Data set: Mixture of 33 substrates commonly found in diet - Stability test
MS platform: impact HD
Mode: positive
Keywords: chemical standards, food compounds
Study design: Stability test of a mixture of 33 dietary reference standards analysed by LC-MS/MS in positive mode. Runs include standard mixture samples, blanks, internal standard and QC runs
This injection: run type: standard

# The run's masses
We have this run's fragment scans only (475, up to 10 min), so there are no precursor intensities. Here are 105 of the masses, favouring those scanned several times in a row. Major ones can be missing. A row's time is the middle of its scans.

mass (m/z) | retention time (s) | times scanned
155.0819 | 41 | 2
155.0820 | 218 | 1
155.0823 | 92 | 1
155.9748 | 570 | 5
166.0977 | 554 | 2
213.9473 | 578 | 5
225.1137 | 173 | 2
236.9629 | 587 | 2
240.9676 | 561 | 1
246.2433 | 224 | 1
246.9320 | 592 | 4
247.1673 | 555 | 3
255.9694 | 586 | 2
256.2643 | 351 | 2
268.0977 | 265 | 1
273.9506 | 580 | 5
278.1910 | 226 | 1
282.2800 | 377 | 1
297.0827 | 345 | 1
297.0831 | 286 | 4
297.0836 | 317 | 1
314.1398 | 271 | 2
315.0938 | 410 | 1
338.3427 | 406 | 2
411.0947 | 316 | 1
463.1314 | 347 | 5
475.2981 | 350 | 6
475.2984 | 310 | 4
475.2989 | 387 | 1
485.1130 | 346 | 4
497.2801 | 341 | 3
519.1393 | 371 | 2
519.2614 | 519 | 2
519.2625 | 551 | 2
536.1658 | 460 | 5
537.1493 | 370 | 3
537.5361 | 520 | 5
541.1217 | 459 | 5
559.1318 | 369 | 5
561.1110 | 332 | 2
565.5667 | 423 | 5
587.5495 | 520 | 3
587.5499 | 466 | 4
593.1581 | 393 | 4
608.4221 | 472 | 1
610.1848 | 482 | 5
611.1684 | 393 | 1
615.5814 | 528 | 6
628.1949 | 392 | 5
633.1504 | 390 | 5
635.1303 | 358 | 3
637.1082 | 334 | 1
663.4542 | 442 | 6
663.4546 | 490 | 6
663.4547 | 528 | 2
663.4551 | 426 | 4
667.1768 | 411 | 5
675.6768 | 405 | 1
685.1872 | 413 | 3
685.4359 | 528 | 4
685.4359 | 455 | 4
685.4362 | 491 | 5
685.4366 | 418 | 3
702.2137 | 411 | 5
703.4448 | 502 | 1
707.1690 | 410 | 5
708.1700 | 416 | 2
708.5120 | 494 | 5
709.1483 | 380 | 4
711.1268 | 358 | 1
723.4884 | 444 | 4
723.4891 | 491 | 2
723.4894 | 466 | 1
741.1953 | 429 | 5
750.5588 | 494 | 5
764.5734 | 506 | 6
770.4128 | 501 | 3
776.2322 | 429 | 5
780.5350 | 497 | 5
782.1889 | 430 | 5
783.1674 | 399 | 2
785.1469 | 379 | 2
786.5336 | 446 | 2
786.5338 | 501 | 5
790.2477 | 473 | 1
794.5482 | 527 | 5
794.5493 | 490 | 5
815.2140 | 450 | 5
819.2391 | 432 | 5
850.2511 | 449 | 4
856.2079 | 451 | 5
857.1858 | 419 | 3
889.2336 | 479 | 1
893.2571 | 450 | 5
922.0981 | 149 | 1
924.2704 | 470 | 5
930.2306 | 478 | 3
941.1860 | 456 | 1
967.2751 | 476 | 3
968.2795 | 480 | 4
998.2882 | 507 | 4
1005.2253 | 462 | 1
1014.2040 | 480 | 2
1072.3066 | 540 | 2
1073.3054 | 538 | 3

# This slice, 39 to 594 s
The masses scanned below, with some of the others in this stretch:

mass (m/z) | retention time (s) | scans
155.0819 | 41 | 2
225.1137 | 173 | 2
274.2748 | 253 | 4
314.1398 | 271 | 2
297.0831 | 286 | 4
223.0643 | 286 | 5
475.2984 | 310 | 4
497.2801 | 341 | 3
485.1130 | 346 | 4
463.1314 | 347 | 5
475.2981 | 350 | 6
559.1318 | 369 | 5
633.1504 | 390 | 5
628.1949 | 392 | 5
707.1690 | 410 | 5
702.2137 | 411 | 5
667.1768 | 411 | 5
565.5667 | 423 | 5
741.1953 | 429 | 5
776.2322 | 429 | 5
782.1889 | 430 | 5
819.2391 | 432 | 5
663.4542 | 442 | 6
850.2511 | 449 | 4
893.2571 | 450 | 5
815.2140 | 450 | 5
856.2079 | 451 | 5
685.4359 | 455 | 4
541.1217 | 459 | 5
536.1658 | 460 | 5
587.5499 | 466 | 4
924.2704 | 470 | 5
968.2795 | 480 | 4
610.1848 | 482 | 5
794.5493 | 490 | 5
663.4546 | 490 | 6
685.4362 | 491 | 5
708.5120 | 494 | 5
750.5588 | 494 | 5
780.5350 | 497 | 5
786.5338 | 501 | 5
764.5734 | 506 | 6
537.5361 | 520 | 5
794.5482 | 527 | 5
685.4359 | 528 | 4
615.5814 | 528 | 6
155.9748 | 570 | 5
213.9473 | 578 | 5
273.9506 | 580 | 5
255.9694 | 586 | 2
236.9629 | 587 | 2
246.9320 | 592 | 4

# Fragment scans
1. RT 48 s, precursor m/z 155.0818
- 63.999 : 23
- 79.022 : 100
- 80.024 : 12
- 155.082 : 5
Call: C7H11N2O2+; most likely C7H10N2O2 as [M+H]+. No structure assigned. Some main peaks are unassigned, so the spectrum may be mixed.

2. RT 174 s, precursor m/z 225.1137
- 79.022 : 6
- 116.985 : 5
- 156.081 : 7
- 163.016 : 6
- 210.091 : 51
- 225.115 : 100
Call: C13H12N4, seen as [M+H]+; assigned to PHIP, Cn1c(N)nc2ncc(-c3ccccc3)cc21.
Candidates for C13H12N4 [M+H]+, with the chance of each:
PHIP, Cn1c(N)nc2ncc(-c3ccccc3)cc21: 96%
not listed: 4%

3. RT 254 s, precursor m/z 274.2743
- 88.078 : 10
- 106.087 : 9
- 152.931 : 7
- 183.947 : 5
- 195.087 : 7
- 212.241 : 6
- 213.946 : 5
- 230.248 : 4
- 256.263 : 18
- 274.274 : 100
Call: Neutral losses: H2O to 256.263. Fragments: 256.263 C16H34NO+, 230.248 C14H32NO+, 106.087 C4H12NO2+. Tentatively Lauryldiethanolamine, CCCCCCCCCCCCN(CCO)CCO or a related isomer (C16H35NO2, [M+H]+).

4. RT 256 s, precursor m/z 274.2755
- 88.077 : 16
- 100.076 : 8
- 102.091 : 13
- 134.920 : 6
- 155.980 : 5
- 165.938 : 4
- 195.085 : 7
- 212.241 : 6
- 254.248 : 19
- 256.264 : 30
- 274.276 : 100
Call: Assigned ions: 256.264 C16H34NO+, 102.091 C5H12NO+, 100.076 C5H10NO+, 88.077 C4H10NO+. C16H36NO2+; most likely C16H35NO2 as [M+H]+. No structure assigned.
Candidates, with the chance of each:
Lauryldiethanolamine, CCCCCCCCCCCCN(CCO)CCO as [M+H]+: 46%
Palmitic acid, CCCCCCCCCCCCCCCC(=O)O as [M+NH4]+: 9%
3-(tridecylamino)propane-1,2-diol, CCCCCCCCCCCCCNCC(O)CO as [M+H]+: 4%
not listed: 41%

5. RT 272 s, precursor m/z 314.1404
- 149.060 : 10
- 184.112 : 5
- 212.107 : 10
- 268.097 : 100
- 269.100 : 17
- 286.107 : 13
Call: Assigned ions: 268.097 C16H14NO3+, 149.060 C9H9O2+. Tentatively Coumarin 314, CCOC(=O)c1cc2cc3c4c(c2oc1=O)CCCN4CCC3 (C18H19NO4, [M+H]+).
Candidates for C18H19NO4 [M+H]+, with the chance of each:
Coumarin 314, CCOC(=O)c1cc2cc3c4c(c2oc1=O)CCCN4CCC3: 69%
not listed: 31%

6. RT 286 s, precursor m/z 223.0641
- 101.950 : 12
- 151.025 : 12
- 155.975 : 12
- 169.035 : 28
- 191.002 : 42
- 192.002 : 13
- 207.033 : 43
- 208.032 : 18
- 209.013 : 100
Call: Likely metal adduct ion.

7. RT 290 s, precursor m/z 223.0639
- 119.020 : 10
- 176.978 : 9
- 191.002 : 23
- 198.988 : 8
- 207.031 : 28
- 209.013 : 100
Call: Likely metal adduct ion.

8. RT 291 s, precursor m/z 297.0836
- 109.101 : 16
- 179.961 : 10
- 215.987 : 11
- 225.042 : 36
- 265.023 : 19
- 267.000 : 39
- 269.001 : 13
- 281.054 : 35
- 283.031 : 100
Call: Likely iron adduct ion: FeC10H25O4S+.

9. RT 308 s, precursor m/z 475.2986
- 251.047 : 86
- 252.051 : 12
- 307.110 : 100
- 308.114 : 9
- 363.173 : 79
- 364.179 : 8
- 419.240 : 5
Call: Assigned product ions: 307.110 C16H20O4P+, 251.047 C12H12O4P+. C28H44O4P+; most likely C28H43O4P as [M+H]+. No structure assigned.

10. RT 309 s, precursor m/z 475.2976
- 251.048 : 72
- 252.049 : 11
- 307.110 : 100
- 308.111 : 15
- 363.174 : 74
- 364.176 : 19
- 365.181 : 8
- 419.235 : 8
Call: Fragment formulas: 363.174 C20H28O4P+, 307.110 C16H20O4P+, 251.048 C12H12O4P+. C28H44O4P+; most likely C28H43O4P as [M+H]+. No structure assigned.

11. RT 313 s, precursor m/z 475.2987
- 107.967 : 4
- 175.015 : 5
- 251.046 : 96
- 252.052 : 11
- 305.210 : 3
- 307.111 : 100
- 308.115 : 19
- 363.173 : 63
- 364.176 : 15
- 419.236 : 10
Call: Assigned product ions: 363.173 C20H28O4P+, 307.111 C16H20O4P+. C28H44O4P+; most likely C28H43O4P as [M+H]+. No structure assigned. Class: Organic phosphoric acids and derivatives.

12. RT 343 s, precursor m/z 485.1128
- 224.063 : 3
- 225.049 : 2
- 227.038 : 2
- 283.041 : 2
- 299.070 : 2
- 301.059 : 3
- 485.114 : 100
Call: Composition C23H21F3N2NaO3S+; not identified further. Another ion of the same compound would help confirm this.

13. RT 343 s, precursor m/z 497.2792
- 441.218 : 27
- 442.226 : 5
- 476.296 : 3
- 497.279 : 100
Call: Neutral losses: C4H8 to 441.218. C28H43NaO4P+; most likely C28H43O4P as [M+Na]+. No structure assigned. Another ion of the same compound would help confirm this.

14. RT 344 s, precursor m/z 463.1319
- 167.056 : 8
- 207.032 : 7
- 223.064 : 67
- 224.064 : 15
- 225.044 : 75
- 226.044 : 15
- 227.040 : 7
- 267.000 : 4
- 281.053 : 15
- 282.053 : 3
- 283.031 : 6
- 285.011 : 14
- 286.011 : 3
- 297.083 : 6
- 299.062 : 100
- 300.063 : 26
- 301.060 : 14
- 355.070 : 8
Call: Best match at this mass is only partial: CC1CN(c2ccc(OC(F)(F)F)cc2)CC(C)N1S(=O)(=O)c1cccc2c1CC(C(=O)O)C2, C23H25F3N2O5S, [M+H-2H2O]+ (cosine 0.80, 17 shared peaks).

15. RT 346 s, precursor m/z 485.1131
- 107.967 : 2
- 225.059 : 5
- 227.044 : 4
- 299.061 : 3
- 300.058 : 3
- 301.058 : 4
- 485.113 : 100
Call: Composition C23H21F3N2NaO3S+; not identified further. Another ion of the same compound would help confirm this.

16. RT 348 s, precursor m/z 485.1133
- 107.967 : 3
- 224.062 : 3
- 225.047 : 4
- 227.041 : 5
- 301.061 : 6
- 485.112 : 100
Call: Composition C23H21F3N2NaO3S+; not identified further. Another ion of the same compound would help confirm this.

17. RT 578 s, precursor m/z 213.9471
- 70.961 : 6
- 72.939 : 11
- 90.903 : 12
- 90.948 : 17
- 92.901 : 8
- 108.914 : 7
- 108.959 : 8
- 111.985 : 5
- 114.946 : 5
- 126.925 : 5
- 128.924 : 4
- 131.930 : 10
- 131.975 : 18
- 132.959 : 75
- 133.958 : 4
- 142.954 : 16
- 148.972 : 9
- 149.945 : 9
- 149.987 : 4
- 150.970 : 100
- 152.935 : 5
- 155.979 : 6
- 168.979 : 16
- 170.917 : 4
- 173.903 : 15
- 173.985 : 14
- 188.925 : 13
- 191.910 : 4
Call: Likely inorganic or metal-containing ion.

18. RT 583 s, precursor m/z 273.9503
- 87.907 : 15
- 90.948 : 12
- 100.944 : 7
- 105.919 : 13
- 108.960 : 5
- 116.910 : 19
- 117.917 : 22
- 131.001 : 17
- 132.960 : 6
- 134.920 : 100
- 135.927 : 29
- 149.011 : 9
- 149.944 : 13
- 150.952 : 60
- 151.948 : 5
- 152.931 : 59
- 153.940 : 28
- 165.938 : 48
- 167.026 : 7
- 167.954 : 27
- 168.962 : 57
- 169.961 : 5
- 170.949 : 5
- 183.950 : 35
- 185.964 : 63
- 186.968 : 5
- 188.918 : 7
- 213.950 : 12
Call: Likely inorganic or metal-containing ion.

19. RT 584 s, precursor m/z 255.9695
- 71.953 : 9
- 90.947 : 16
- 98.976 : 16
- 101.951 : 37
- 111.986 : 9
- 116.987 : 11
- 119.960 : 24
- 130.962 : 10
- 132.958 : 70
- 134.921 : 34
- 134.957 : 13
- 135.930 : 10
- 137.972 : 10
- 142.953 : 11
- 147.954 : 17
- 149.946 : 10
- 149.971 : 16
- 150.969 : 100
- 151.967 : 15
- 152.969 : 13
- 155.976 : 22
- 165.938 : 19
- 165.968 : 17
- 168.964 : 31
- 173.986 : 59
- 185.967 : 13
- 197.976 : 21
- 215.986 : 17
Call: Likely inorganic or metal-containing ion.

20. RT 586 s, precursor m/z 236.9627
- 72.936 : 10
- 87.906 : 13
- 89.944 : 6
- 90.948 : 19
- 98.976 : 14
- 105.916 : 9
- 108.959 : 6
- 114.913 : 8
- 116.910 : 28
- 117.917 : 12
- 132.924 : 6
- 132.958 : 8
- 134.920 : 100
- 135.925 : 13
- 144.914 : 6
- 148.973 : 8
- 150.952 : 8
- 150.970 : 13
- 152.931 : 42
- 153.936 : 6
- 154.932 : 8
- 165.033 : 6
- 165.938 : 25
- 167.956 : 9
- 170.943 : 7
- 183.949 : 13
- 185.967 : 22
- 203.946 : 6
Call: Likely inorganic or metal-containing ion.

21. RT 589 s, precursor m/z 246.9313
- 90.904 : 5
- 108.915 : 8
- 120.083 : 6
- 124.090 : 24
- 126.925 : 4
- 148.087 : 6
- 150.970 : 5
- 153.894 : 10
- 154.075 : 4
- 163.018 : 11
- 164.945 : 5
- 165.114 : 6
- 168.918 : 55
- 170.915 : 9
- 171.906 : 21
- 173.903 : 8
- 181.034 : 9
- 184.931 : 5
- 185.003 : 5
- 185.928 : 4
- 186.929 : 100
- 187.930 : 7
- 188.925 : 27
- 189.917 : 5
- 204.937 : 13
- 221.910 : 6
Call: Likely inorganic or metal-containing ion.

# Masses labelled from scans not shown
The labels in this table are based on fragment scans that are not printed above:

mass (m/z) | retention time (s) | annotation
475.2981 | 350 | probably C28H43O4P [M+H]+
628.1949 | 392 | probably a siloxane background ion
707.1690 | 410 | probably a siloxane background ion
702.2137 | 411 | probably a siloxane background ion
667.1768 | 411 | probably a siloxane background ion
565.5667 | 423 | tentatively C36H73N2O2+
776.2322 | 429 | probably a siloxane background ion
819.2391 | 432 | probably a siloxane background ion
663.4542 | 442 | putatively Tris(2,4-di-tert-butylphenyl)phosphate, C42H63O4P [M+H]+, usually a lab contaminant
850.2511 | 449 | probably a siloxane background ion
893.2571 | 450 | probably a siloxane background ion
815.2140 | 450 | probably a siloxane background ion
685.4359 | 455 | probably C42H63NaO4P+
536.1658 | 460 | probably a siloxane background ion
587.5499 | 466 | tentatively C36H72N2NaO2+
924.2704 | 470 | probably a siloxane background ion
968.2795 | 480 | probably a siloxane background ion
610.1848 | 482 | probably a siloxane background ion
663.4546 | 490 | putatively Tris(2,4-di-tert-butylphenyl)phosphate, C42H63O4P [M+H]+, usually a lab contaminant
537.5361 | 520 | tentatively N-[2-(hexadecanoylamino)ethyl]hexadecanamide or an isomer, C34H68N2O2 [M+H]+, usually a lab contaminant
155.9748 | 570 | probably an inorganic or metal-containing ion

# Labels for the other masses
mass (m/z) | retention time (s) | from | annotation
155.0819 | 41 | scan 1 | probably C7H10N2O2 [M+H]+ (the spectrum may be mixed)
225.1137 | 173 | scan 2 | PHIP, C13H12N4 [M+H]+
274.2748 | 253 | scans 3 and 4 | tentatively Lauryldiethanolamine or an isomer, C16H35NO2 [M+H]+, usually a lab contaminant
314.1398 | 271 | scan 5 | tentatively Coumarin 314, C18H19NO4 [M+H]+, usually a lab contaminant
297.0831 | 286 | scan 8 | probably an iron adduct ion
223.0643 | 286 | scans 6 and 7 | probably a metal adduct ion
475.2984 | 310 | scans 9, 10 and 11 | probably C28H43O4P [M+H]+
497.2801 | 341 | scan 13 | probably C28H43O4P [M+Na]+
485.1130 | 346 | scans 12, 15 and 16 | probably C23H21F3N2NaO3S+
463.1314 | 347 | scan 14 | not assigned
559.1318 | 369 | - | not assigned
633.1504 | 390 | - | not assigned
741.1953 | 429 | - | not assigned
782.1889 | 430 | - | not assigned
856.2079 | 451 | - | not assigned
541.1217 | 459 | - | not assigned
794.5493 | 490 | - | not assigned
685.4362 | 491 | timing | probably [M+Na]+ of the molecule that gives 663.4546 (putatively Tris(2,4-di-tert-butylphenyl)phosphate), usually a lab contaminant
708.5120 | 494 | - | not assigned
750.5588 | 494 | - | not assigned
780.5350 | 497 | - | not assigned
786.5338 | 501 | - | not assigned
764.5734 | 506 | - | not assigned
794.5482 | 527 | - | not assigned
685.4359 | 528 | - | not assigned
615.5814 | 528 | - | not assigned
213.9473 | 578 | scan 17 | probably an inorganic or metal-containing ion
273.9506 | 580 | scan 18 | probably an inorganic or metal-containing ion
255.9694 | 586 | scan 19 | probably an inorganic or metal-containing ion
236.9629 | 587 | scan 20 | probably an inorganic or metal-containing ion
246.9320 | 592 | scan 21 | probably an inorganic or metal-containing ion

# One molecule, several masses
- At 490 s, 2 masses probably come from one molecule, putatively Tris(2,4-di-tert-butylphenyl)phosphate (C42H63O4P), usually a lab contaminant: 663.4546 [M+H]+ and 685.4362 [M+Na]+.